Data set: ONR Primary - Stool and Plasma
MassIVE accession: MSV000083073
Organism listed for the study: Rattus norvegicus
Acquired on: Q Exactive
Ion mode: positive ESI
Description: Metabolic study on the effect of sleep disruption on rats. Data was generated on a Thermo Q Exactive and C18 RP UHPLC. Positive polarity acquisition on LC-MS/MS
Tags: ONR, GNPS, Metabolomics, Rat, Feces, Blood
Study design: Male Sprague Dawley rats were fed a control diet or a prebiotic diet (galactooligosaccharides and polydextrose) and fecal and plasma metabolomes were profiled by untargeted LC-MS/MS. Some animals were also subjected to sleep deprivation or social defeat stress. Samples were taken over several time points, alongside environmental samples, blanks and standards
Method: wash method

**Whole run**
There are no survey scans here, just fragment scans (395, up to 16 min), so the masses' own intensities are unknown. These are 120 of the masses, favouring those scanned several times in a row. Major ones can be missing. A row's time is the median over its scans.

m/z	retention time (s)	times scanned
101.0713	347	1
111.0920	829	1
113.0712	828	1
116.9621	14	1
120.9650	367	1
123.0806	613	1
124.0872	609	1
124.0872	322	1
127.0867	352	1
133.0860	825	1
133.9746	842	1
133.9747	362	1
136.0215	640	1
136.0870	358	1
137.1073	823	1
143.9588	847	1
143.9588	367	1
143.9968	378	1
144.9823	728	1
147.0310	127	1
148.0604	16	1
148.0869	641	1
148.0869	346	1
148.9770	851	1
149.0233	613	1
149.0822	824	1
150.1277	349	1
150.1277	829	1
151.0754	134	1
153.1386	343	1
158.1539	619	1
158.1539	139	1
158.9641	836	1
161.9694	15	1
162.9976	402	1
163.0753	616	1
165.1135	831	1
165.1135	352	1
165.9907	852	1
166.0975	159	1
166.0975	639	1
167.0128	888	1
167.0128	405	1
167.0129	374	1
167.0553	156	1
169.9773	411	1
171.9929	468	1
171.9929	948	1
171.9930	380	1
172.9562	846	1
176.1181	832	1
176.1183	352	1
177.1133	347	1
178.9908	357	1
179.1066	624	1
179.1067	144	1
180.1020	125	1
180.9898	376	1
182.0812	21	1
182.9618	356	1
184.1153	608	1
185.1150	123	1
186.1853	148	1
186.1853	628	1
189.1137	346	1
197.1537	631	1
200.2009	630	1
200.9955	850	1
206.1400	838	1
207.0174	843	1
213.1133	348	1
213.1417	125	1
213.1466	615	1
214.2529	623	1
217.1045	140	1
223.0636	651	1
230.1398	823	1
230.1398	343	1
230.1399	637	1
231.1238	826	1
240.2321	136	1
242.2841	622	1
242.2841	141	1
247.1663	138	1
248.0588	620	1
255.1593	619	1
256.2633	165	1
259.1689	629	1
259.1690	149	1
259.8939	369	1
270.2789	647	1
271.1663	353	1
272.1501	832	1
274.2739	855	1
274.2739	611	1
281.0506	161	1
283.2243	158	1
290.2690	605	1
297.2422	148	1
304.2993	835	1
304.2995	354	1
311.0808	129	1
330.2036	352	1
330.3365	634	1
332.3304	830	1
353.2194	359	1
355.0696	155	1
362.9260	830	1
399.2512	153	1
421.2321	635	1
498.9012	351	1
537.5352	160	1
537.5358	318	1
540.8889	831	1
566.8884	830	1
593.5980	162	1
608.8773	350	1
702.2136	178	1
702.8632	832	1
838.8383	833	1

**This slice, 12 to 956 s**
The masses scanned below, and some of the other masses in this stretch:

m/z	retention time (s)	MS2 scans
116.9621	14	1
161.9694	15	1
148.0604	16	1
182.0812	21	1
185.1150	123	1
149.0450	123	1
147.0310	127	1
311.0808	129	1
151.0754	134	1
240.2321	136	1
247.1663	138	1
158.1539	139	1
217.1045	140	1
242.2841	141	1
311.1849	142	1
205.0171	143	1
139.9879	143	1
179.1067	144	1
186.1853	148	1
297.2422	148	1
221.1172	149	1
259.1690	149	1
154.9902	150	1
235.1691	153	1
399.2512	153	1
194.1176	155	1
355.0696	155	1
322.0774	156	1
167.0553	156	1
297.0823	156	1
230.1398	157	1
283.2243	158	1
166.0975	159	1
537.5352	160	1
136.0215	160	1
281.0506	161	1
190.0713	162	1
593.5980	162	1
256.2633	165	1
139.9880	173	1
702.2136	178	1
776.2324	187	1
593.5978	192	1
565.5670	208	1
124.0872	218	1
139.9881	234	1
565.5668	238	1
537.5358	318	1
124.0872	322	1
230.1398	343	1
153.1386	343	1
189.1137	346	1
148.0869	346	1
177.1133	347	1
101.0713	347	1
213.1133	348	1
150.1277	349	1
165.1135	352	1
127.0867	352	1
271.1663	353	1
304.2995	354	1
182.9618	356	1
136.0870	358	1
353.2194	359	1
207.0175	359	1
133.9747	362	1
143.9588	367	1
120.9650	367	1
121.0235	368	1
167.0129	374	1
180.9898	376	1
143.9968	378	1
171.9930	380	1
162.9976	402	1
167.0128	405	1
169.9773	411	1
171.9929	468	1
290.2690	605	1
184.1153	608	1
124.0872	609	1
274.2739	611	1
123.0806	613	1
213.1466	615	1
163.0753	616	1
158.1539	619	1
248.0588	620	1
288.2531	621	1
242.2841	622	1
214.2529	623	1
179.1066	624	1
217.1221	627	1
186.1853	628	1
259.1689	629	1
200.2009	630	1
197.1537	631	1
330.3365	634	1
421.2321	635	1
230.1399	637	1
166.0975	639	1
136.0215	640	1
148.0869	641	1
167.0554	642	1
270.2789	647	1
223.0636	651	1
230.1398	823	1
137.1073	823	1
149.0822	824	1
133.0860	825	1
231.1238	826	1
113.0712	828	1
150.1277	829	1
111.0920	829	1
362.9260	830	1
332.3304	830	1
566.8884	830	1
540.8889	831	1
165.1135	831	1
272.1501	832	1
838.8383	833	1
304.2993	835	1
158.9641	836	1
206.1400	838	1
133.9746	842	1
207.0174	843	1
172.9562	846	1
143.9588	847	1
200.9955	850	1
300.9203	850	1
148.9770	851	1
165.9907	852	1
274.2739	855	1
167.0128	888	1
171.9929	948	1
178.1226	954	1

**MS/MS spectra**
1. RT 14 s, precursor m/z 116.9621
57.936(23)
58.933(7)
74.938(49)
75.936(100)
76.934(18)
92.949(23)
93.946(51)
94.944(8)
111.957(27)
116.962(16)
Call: Likely inorganic or metal-containing ion. Estimated probability 0.80.

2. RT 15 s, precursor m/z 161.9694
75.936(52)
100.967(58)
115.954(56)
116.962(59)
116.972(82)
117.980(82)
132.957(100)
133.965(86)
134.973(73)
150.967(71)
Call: Likely inorganic or metal-containing ion. Estimated probability 0.65.

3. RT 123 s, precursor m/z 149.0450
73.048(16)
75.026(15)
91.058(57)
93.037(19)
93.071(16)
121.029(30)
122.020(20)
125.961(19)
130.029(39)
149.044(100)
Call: Not annotated.

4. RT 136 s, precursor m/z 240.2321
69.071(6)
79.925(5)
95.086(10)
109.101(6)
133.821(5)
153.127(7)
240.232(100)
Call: Composition C15H30NO+; not identified further. Estimated probability 0.96.
Peak assignments:
m/z 69.071 C5H9+ loss of C10H21NO
m/z 95.086 C7H11+ loss of C8H19NO
m/z 109.101 C8H13+ loss of C7H17NO
m/z 240.232 C15H30NO+ precursor

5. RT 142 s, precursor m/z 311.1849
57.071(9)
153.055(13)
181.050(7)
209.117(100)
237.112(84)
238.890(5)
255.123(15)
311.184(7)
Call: Ion C17H27O5+, likely [M+H]+ of C17H26O5; structure open. Estimated probability 0.83.
Peak assignments:
m/z 57.071 C4H9+
m/z 153.055 C8H9O3+ loss of C9H18O2
m/z 181.050 C9H9O4+ loss of C8H18O
m/z 209.117 C12H17O3+ loss of C5H10O2
m/z 237.112 C13H17O4+ loss of C4H10O
m/z 255.123 C13H19O5+ loss of C4H8
m/z 311.184 C17H27O5+ precursor

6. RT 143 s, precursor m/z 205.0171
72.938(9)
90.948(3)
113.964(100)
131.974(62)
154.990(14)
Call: Likely inorganic or metal-containing ion. Estimated probability 0.80.

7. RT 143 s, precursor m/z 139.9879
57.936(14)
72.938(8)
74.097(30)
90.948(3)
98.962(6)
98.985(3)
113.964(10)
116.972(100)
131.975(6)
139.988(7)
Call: Likely inorganic or metal-containing ion. Estimated probability 0.80.

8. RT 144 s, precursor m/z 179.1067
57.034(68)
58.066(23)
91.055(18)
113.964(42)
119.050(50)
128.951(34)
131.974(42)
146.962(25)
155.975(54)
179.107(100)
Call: Ion C11H15O2+, likely [M+H]+ of C11H14O2; structure open.

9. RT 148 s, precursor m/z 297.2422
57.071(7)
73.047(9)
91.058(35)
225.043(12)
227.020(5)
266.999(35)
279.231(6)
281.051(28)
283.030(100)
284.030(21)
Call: Composition C18H33O3+; not identified further. This scan alone may not settle the call. Some main peaks are unassigned, so the spectrum may be mixed.

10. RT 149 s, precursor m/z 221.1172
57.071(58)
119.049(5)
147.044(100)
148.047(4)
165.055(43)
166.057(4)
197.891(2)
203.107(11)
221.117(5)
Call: [M+H]+ of C13H16O3; a weak lead is 3-(3-tert-butyl-4-hydroxyphenyl)prop-2-enoic acid, CC(C)(C)c1cc(C=CC(=O)O)ccc1O or something close to it. Estimated probability 0.50. Likely class: Cinnamic acids and derivatives.
Possible structures for C13H16O3 [M+H]+ (probability):
3-(3-tert-butyl-4-hydroxyphenyl)prop-2-enoic acid, CC(C)(C)c1cc(C=CC(=O)O)ccc1O (0.32)
3-(4-butoxyphenyl)prop-2-enoic acid, CCCCOc1ccc(C=CC(=O)O)cc1 (0.06)
3-(5-tert-butyl-2-hydroxyphenyl)prop-2-enoic acid, CC(C)(C)c1ccc(O)c(C=CC(=O)O)c1 (0.05)
3-[4-(2-methylpropoxy)phenyl]prop-2-enoic acid, CC(C)COc1ccc(C=CC(=O)O)cc1 (0.04)
not listed (0.53)
Peak assignments:
m/z 57.071 C4H9+ loss of C9H8O3
m/z 119.049 C8H7O+ loss of C5H10O2
m/z 147.044 C9H7O2+ loss of C4H10O
m/z 165.055 C9H9O3+ loss of C4H8
m/z 203.107 C13H15O2+ loss of H2O
m/z 221.117 C13H17O3+ precursor

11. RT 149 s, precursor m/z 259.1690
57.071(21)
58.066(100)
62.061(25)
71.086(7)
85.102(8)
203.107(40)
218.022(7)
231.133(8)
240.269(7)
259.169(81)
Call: Tentative composition C17H23O2+. Another ion of the same compound would help confirm this.

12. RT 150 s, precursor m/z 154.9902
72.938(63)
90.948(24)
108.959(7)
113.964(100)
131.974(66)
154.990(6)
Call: Likely inorganic or metal-containing ion. Estimated probability 0.80.

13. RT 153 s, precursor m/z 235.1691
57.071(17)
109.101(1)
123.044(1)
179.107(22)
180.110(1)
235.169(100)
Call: [M+H]+ of C15H22O2; a weak lead is 3,5-Ditert-butyl-4-hydroxybenzaldehyde, CC(C)(C)c1cc(C=O)cc(C(C)(C)C)c1O or something close to it. Estimated probability 0.59.
Possible structures for C15H22O2 [M+H]+ (probability):
3,5-Ditert-butyl-4-hydroxybenzaldehyde, CC(C)(C)c1cc(C=O)cc(C(C)(C)C)c1O (0.44)
3,5-Di-tert-butylsalicylaldehyde, CC(C)(C)c1cc(C=O)c(O)c(C(C)(C)C)c1 (0.06)
not listed (0.50)
Peak assignments:
m/z 57.071 C4H9+ loss of C11H14O2
m/z 123.044 C7H7O2+ loss of C8H16
m/z 179.107 C11H15O2+ loss of C4H8
m/z 235.169 C15H23O2+ precursor

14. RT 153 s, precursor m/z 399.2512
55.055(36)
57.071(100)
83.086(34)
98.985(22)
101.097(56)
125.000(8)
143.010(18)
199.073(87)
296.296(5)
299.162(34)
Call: Tentatively Tri(butoxyethyl)phosphate, CCCCOCCOP(=O)(OCCOCCCC)OCCOCCCC (C18H39O7P, [M+H]+). Estimated probability 0.57. Likely class: Organic phosphoric acids and derivatives.
Possible structures for C18H39O7P [M+H]+ (probability):
Tri(butoxyethyl)phosphate, CCCCOCCOP(=O)(OCCOCCCC)OCCOCCCC (0.57)
not listed (0.43)
Peak assignments:
m/z 55.055 C4H7+
m/z 57.071 C4H9+
m/z 83.086 C6H11+
m/z 98.985 H4O4P+
m/z 101.097 C6H13O+
m/z 125.000 C2H6O4P+
m/z 143.010 C2H8O5P+
m/z 199.073 C6H16O5P+

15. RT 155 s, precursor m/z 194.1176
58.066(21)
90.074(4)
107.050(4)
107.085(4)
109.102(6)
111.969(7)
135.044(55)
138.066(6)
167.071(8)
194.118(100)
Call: [M]+ of C11H16NO2; a weak lead is (4-carboxyphenyl)methyl-trimethylazanium, C[N+](C)(C)Cc1ccc(C(=O)O)cc1 or something close to it. Estimated probability 0.52.
Possible structures for C11H16NO2 [M]+ (probability):
(4-carboxyphenyl)methyl-trimethylazanium, C[N+](C)(C)Cc1ccc(C(=O)O)cc1 (0.34)
(3-carboxyphenyl)methyl-trimethylazanium, C[N+](C)(C)Cc1cccc(C(=O)O)c1 (0.06)
not listed (0.60)
Peak assignments:
m/z 58.066 C3H8N+ loss of C8H8O2
m/z 107.050 C7H7O+ loss of C4H9NO
m/z 107.085 C8H11+ loss of C3H5NO2
m/z 109.102 C8H13+ loss of C3H3NO2
m/z 135.044 C8H7O2+ loss of C3H9N
m/z 194.118 C11H16NO2+ precursor

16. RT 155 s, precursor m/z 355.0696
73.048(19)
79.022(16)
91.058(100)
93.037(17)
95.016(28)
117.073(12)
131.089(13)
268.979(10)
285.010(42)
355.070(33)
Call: Not annotated.

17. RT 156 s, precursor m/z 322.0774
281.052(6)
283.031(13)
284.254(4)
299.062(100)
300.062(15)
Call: Likely siloxane background ion. Estimated probability 0.95.

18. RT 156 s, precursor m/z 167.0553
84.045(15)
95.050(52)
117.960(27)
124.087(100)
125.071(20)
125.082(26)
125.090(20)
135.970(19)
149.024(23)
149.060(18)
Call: Small ions: 84.045 C4H6NO+. Commonly read as 84.045 (glutamate or glutamine fragment), though other structures fit.

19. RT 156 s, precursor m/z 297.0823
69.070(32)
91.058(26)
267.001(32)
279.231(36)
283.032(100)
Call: Likely siloxane background ion. This scan alone may not settle the call. Estimated probability 0.93.

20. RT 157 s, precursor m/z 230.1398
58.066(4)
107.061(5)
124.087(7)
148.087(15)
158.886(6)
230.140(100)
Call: Tentative composition C12H16N5+. Estimated probability 0.64.
Peak assignments:
m/z 107.061 C6H7N2+ loss of C6H9N3
m/z 124.087 C6H10N3+ loss of C6H6N2
m/z 148.087 C8H10N3+ loss of C4H6N2
m/z 230.140 C12H16N5+ precursor

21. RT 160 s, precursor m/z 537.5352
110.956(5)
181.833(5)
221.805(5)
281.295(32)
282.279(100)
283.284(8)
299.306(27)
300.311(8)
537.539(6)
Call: [M+H]+ of C34H68N2O2; a weak lead is N-[2-(hexadecanoylamino)ethyl]hexadecanamide, CCCCCCCCCCCCCCCC(=O)NCCNC(=O)CCCCCCCCCCCCCCC or something close to it. Estimated probability 0.51. Likely class: Fatty Acyls.
Possible structures for C34H68N2O2 [M+H]+ (probability):
N-[2-(hexadecanoylamino)ethyl]hexadecanamide, CCCCCCCCCCCCCCCC(=O)NCCNC(=O)CCCCCCCCCCCCCCC (0.40)
not listed (0.60)
Peak assignments:
m/z 281.295 C18H37N2+
m/z 282.279 C18H36NO+
m/z 537.539 C34H69N2O2+ precursor

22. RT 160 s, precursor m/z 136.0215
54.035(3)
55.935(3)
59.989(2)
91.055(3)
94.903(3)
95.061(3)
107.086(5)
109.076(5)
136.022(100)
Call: Tentative composition C7H6NS+. This scan alone may not settle the call.

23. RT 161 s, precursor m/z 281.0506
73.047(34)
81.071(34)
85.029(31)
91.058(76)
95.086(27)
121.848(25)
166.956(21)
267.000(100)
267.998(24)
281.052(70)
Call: Small ions: 85.029 C4H5O2+.

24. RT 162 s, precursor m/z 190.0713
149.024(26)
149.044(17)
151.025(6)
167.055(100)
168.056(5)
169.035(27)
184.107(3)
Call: Likely siloxane background ion. Estimated probability 0.95.

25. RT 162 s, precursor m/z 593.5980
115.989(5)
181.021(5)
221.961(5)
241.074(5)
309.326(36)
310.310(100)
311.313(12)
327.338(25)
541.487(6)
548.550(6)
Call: [M+H]+ of C38H76N2O2; probably CCCCCCCCCCCCCCCCCC(=O)NCCNC(=O)CCCCCCCCCCCCCCCCC or a near isomer. Estimated probability 0.74. Likely class: Fatty Acyls.
Peak assignments:
m/z 310.310 C20H40NO+
m/z 327.338 C20H43N2O+

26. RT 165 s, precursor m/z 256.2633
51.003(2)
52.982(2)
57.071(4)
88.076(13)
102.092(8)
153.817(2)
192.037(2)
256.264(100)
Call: Ion C16H34NO+, likely [M+H]+ of C16H33NO; structure open. Estimated probability 0.96.
Possible structures for C16H33NO [M+H]+ (probability):
Palmitamide, CCCCCCCCCCCCCCCC(N)=O (0.29)
4-Dodecylmorpholine, CCCCCCCCCCCCN1CCOCC1 (0.04)
not listed (0.67)
Peak assignments:
m/z 57.071 C4H9+ loss of C12H25NO
m/z 88.076 C4H10NO+ loss of C12H24
m/z 102.092 C5H12NO+ loss of C11H22
m/z 256.264 C16H34NO+ precursor

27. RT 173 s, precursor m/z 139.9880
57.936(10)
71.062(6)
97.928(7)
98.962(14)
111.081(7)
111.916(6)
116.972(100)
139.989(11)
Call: Likely inorganic or metal-containing ion. Estimated probability 0.80.

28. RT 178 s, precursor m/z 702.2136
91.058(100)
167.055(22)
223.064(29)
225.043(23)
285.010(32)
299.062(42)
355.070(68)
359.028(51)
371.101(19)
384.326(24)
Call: Likely siloxane background ion. Estimated probability 0.95.

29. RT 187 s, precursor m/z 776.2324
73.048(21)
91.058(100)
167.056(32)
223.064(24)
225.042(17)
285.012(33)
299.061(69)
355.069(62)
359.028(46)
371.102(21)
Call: Likely siloxane background ion. Estimated probability 0.95.

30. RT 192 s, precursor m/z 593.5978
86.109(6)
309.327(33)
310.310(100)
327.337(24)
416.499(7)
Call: Composition C38H77N2O2+; not identified further.

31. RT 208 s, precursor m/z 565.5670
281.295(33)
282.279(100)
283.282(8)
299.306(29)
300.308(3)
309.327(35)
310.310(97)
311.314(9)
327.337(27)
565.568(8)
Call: Ion C36H73N2O2+, likely [M+H]+ of C36H72N2O2; structure open.

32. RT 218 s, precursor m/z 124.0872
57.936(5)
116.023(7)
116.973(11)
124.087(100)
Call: Composition C6H10N3+; not identified further. This scan alone may not settle the call.

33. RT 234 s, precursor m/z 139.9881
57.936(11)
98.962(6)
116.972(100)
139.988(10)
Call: Likely inorganic or metal-containing ion. Estimated probability 0.80.

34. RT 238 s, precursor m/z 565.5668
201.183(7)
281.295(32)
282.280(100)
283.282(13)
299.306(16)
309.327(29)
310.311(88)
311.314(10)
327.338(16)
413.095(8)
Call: Ion C36H73N2O2+, likely [M+H]+ of C36H72N2O2; structure open. Estimated probability 0.99. Likely class: Fatty Acyls.
Possible structures for C36H72N2O2 [M+H]+ (probability):
N-[2-(hexadecanoylamino)ethyl]octadecanamide, CCCCCCCCCCCCCCCCCC(=O)NCCNC(=O)CCCCCCCCCCCCCCC (0.58)
not listed (0.42)
Peak assignments:
m/z 282.280 C18H36NO+
m/z 299.306 C18H39N2O+
m/z 309.327 C20H41N2+
m/z 310.311 C20H40NO+
m/z 327.338 C20H43N2O+

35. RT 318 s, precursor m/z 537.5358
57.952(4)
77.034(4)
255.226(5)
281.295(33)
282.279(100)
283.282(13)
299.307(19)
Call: Composition C34H69N2O2+; not identified further.

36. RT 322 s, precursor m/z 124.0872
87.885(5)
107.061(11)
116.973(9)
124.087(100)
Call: Composition C6H10N3+; not identified further. This scan alone may not settle the call.

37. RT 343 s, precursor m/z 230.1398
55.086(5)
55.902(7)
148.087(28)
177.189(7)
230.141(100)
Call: Ion C12H16N5+, likely [M+H]+ of C12H15N5; structure open. This scan alone may not settle the call. Estimated probability 0.87.
Possible structures for C12H15N5 [M+H]+ (probability):
Cc1cc(Nc2cc(C)nc(C)n2)nc(C)n1 (0.29)
not listed (0.71)
Peak assignments:
m/z 148.087 C8H10N3+ loss of C4H6N2
m/z 230.141 C12H16N5+ precursor

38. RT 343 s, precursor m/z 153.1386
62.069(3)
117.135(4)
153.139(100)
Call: Tentative composition C9H17N2+. This scan alone may not settle the call.

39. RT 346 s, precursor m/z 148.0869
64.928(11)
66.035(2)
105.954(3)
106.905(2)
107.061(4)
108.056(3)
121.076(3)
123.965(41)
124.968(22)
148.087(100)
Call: Tentative composition C8H10N3+.

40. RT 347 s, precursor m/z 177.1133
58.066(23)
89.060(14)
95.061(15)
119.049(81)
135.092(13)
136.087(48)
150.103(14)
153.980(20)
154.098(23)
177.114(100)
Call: Tentative composition C9H13N4+.

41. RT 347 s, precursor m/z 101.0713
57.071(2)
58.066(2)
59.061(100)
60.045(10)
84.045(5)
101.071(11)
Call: Ion C4H9N2O+, likely [M+H]+ of C4H8N2O; structure open. Estimated probability 0.82. Likely class: Carboxylic acids and derivatives.
Possible structures for C4H8N2O [M+H]+ (probability):
N-(1-aminoethylidene)acetamide, CC(=O)N=C(C)N (0.10)
N-(methyliminomethyl)acetamide, CN=CNC(C)=O (0.05)
not listed (0.85)
Peak assignments:
m/z 59.061 C2H7N2+ loss of C2H2O
m/z 60.045 C2H6NO+ loss of C2H3N
m/z 84.045 C4H6NO+ loss of NH3
m/z 101.071 C4H9N2O+ precursor

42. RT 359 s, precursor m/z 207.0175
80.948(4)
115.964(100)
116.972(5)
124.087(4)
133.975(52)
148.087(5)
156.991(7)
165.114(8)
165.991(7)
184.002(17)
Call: No annotation.

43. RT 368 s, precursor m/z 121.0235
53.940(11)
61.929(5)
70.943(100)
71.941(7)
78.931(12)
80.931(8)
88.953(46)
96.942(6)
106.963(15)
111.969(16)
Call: Likely inorganic or metal-containing ion. Estimated probability 0.80.

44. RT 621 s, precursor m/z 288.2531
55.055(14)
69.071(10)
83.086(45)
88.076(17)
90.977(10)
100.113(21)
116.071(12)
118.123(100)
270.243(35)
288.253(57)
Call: Ion C16H34NO3+, likely [M+H]+ of C16H33NO3; structure open. Estimated probability 0.93. Likely class: Fatty Acyls.
Peak assignments:
m/z 55.055 C4H7+
m/z 69.071 C5H9+
m/z 83.086 C6H11+
m/z 88.076 C4H10NO+
m/z 100.113 C6H14N+ loss of C10H20O3
m/z 116.071 C5H10NO2+ loss of C11H24O
m/z 118.123 C6H16NO+ loss of C10H18O2
m/z 270.243 C16H32NO2+ loss of H2O
m/z 288.253 C16H34NO3+ precursor

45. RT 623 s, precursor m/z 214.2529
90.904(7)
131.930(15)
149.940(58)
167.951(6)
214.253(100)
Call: Tentative composition C14H32N+.

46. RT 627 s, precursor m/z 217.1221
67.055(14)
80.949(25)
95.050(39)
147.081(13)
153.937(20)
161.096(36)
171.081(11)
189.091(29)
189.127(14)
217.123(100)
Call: Composition C14H17O2+; not identified further. Estimated probability 1.00.
Peak assignments:
m/z 67.055 C5H7+ loss of C9H10O2
m/z 95.050 C6H7O+ loss of C8H10O
m/z 147.081 C10H11O+ loss of C4H6O
m/z 161.096 C11H13O+ loss of C3H4O
m/z 171.081 C12H11O+ loss of C2H6O
m/z 189.091 C12H13O2+ loss of C2H4
m/z 189.127 C13H17O+ loss of CO
m/z 217.123 C14H17O2+ precursor

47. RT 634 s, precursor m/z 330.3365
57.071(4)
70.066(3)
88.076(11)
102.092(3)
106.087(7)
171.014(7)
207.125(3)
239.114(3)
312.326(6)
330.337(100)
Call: Ion C20H44NO2+, likely [M+H]+ of C20H43NO2; structure open.

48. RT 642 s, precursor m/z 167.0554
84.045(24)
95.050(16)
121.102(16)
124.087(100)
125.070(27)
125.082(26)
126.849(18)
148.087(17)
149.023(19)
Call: Small ions: 84.045 C4H6NO+. Commonly read as 84.045 (glutamate or glutamine fragment), though other structures fit.

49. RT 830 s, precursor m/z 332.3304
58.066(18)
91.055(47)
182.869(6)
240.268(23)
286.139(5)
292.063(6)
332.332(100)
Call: [M]+ of C23H42N; a weak lead is Benzyl-dimethyl-tetradecylammonium, CCCCCCCCCCCCCC[N+](C)(C)Cc1ccccc1 or something close to it. Estimated probability 0.61. Likely class: Benzene and substituted derivatives.
Peak assignments:
m/z 58.066 C3H8N+
m/z 91.055 C7H7+
m/z 240.268 C16H34N+ loss of C7H8
m/z 332.332 C23H42N+ precursor

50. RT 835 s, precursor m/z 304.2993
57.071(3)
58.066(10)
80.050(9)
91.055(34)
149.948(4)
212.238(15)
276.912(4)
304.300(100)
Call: [M]+ of C21H38N; a weak lead is Benzododecinium, CCCCCCCCCCCC[N+](C)(C)Cc1ccccc1 or something close to it. Estimated probability 0.69.
Possible structures for C21H38N [M]+ (probability):
Benzododecinium, CCCCCCCCCCCC[N+](C)(C)Cc1ccccc1 (0.34)
Cetylpyridinium, CCCCCCCCCCCCCCCC[n+]1ccccc1 (0.06)
not listed (0.60)
Peak assignments:
m/z 57.071 C4H9+
m/z 58.066 C3H8N+
m/z 80.050 C5H6N+
m/z 91.055 C7H7+
m/z 212.238 C14H30N+ loss of C7H8
m/z 304.300 C21H38N+ precursor

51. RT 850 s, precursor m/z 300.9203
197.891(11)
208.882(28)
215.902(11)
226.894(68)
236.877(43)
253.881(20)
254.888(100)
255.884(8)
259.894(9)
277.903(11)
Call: Likely inorganic or metal-containing ion. Estimated probability 0.80.

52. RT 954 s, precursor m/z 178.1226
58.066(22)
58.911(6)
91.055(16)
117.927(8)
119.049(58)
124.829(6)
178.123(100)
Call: Ion C11H16NO+, likely [M+H]+ of C11H15NO; structure open. This scan alone may not settle the call. Estimated probability 0.87.
Possible structures for C11H16NO [M]+ (probability):
[(E)-2-(4-hydroxyphenyl)ethenyl]-trimethylazanium, C[N+](C)(C)C=Cc1ccc(O)cc1 (0.06)
trimethyl(phenacyl)azanium, C[N+](C)(C)CC(=O)c1ccccc1 (0.04)
not listed (0.90)
Peak assignments:
m/z 58.066 C3H8N+ loss of C8H8O
m/z 91.055 C7H7+ loss of C4H9NO
m/z 119.049 C8H7O+ loss of C3H9N
m/z 178.123 C11H16NO+ precursor

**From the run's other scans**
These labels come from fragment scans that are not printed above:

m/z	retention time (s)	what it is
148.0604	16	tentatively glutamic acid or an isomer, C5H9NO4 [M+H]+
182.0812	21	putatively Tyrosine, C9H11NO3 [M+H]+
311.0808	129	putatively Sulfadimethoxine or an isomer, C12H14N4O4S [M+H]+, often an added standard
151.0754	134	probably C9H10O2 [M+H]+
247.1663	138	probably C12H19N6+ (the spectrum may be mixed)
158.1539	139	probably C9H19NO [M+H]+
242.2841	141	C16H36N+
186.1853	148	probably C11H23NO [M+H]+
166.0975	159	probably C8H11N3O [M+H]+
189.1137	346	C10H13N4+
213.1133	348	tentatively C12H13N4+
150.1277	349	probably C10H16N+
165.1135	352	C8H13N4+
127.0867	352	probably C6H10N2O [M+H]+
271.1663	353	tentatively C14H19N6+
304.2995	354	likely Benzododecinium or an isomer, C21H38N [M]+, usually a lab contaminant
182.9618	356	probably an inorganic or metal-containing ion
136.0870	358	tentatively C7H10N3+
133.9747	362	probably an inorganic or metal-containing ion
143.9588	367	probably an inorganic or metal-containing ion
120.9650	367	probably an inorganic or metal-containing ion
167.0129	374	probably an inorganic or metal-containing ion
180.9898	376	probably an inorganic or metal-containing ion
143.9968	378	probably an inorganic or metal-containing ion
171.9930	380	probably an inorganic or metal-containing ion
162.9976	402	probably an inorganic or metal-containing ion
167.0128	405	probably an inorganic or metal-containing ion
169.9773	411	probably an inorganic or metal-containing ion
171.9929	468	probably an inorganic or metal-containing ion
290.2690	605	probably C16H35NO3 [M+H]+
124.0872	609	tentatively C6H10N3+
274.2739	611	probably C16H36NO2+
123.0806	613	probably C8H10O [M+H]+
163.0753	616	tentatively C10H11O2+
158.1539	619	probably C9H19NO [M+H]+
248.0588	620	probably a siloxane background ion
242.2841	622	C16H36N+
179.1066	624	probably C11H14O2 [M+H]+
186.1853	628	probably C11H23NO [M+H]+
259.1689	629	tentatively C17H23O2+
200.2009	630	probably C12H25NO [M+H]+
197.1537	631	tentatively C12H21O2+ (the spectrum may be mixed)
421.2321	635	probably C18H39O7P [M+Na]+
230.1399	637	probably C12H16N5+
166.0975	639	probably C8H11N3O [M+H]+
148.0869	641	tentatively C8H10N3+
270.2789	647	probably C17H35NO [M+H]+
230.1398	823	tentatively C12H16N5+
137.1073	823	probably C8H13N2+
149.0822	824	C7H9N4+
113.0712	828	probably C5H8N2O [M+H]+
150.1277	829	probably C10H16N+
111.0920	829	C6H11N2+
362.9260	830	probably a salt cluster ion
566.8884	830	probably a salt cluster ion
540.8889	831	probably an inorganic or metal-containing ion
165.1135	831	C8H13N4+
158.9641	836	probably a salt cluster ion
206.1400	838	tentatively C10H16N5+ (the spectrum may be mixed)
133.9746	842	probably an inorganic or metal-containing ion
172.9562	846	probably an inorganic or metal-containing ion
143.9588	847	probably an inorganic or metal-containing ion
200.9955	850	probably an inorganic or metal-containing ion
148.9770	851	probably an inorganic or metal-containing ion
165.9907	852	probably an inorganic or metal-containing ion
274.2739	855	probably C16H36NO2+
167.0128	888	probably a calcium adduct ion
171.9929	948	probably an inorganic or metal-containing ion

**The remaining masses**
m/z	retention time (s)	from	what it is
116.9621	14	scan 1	probably an inorganic or metal-containing ion
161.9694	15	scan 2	probably an inorganic or metal-containing ion
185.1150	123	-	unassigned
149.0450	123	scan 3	unassigned
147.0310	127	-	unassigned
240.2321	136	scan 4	C15H30NO+
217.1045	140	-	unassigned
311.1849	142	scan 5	probably C17H26O5 [M+H]+
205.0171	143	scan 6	probably an inorganic or metal-containing ion
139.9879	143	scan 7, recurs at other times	probably an inorganic or metal-containing ion (perhaps background, or a peak's tail)
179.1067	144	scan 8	probably C11H14O2 [M+H]+
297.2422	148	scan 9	probably C18H33O3+ (the spectrum may be mixed)
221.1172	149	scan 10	tentatively 3-(3-tert-butyl-4-hydroxyphenyl)prop-2-enoic acid or an isomer, C13H16O3 [M+H]+, usually a lab contaminant
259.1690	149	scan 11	tentatively C17H23O2+
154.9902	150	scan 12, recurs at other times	probably an inorganic or metal-containing ion (perhaps background, or a peak's tail)
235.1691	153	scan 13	tentatively 3,5-Ditert-butyl-4-hydroxybenzaldehyde or an isomer, C15H22O2 [M+H]+, usually a lab contaminant
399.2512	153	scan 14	tentatively Tri(butoxyethyl)phosphate, C18H39O7P [M+H]+, usually a lab contaminant
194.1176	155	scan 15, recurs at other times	tentatively (4-carboxyphenyl)methyl-trimethylazanium or an isomer, C11H16NO2 [M]+, usually a lab contaminant (perhaps background, or a peak's tail)
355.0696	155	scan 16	unassigned
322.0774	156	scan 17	probably a siloxane background ion
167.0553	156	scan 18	unassigned
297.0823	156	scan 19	probably a siloxane background ion
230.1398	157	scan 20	tentatively C12H16N5+
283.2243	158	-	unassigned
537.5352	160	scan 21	tentatively N-[2-(hexadecanoylamino)ethyl]hexadecanamide or an isomer, C34H68N2O2 [M+H]+, usually a lab contaminant
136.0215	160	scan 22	tentatively C7H6NS+
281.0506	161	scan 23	unassigned
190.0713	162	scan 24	probably a siloxane background ion
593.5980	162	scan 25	likely CCCCCCCCCCCCCCCCCC(=O)NCCNC(=O)CCCCCCCCCCCCCCCCC or an isomer, C38H76N2O2 [M+H]+, usually a lab contaminant
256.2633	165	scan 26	probably C16H33NO [M+H]+
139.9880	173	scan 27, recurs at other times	probably an inorganic or metal-containing ion (perhaps background, or a peak's tail)
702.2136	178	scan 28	probably a siloxane background ion
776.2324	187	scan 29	probably a siloxane background ion
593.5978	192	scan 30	probably C38H77N2O2+
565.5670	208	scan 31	probably C36H72N2O2 [M+H]+
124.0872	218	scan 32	probably C6H10N3+
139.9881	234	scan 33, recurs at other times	probably an inorganic or metal-containing ion (perhaps background, or a peak's tail)
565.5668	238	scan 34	probably C36H72N2O2 [M+H]+
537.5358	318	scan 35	probably C34H69N2O2+
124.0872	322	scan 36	probably C6H10N3+
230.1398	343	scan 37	probably C12H15N5 [M+H]+
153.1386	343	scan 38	tentatively C9H17N2+
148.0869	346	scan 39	tentatively C8H10N3+
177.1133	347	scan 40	tentatively C9H13N4+
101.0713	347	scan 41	probably C4H8N2O [M+H]+
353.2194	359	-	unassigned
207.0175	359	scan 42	unassigned
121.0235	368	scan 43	probably an inorganic or metal-containing ion
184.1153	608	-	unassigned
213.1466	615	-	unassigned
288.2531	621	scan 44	probably C16H33NO3 [M+H]+
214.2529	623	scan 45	tentatively C14H32N+
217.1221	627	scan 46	C14H17O2+
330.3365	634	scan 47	probably C20H43NO2 [M+H]+
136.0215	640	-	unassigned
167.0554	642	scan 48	unassigned
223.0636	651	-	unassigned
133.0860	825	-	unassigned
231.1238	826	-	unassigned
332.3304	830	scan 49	tentatively Benzyl-dimethyl-tetradecylammonium or an isomer, C23H42N [M]+, usually a lab contaminant
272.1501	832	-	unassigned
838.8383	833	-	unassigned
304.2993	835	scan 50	tentatively Benzododecinium or an isomer, C21H38N [M]+, usually a lab contaminant
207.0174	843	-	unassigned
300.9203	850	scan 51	probably an inorganic or metal-containing ion
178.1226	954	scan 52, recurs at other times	probably C11H15NO [M+H]+ (perhaps background, or a peak's tail)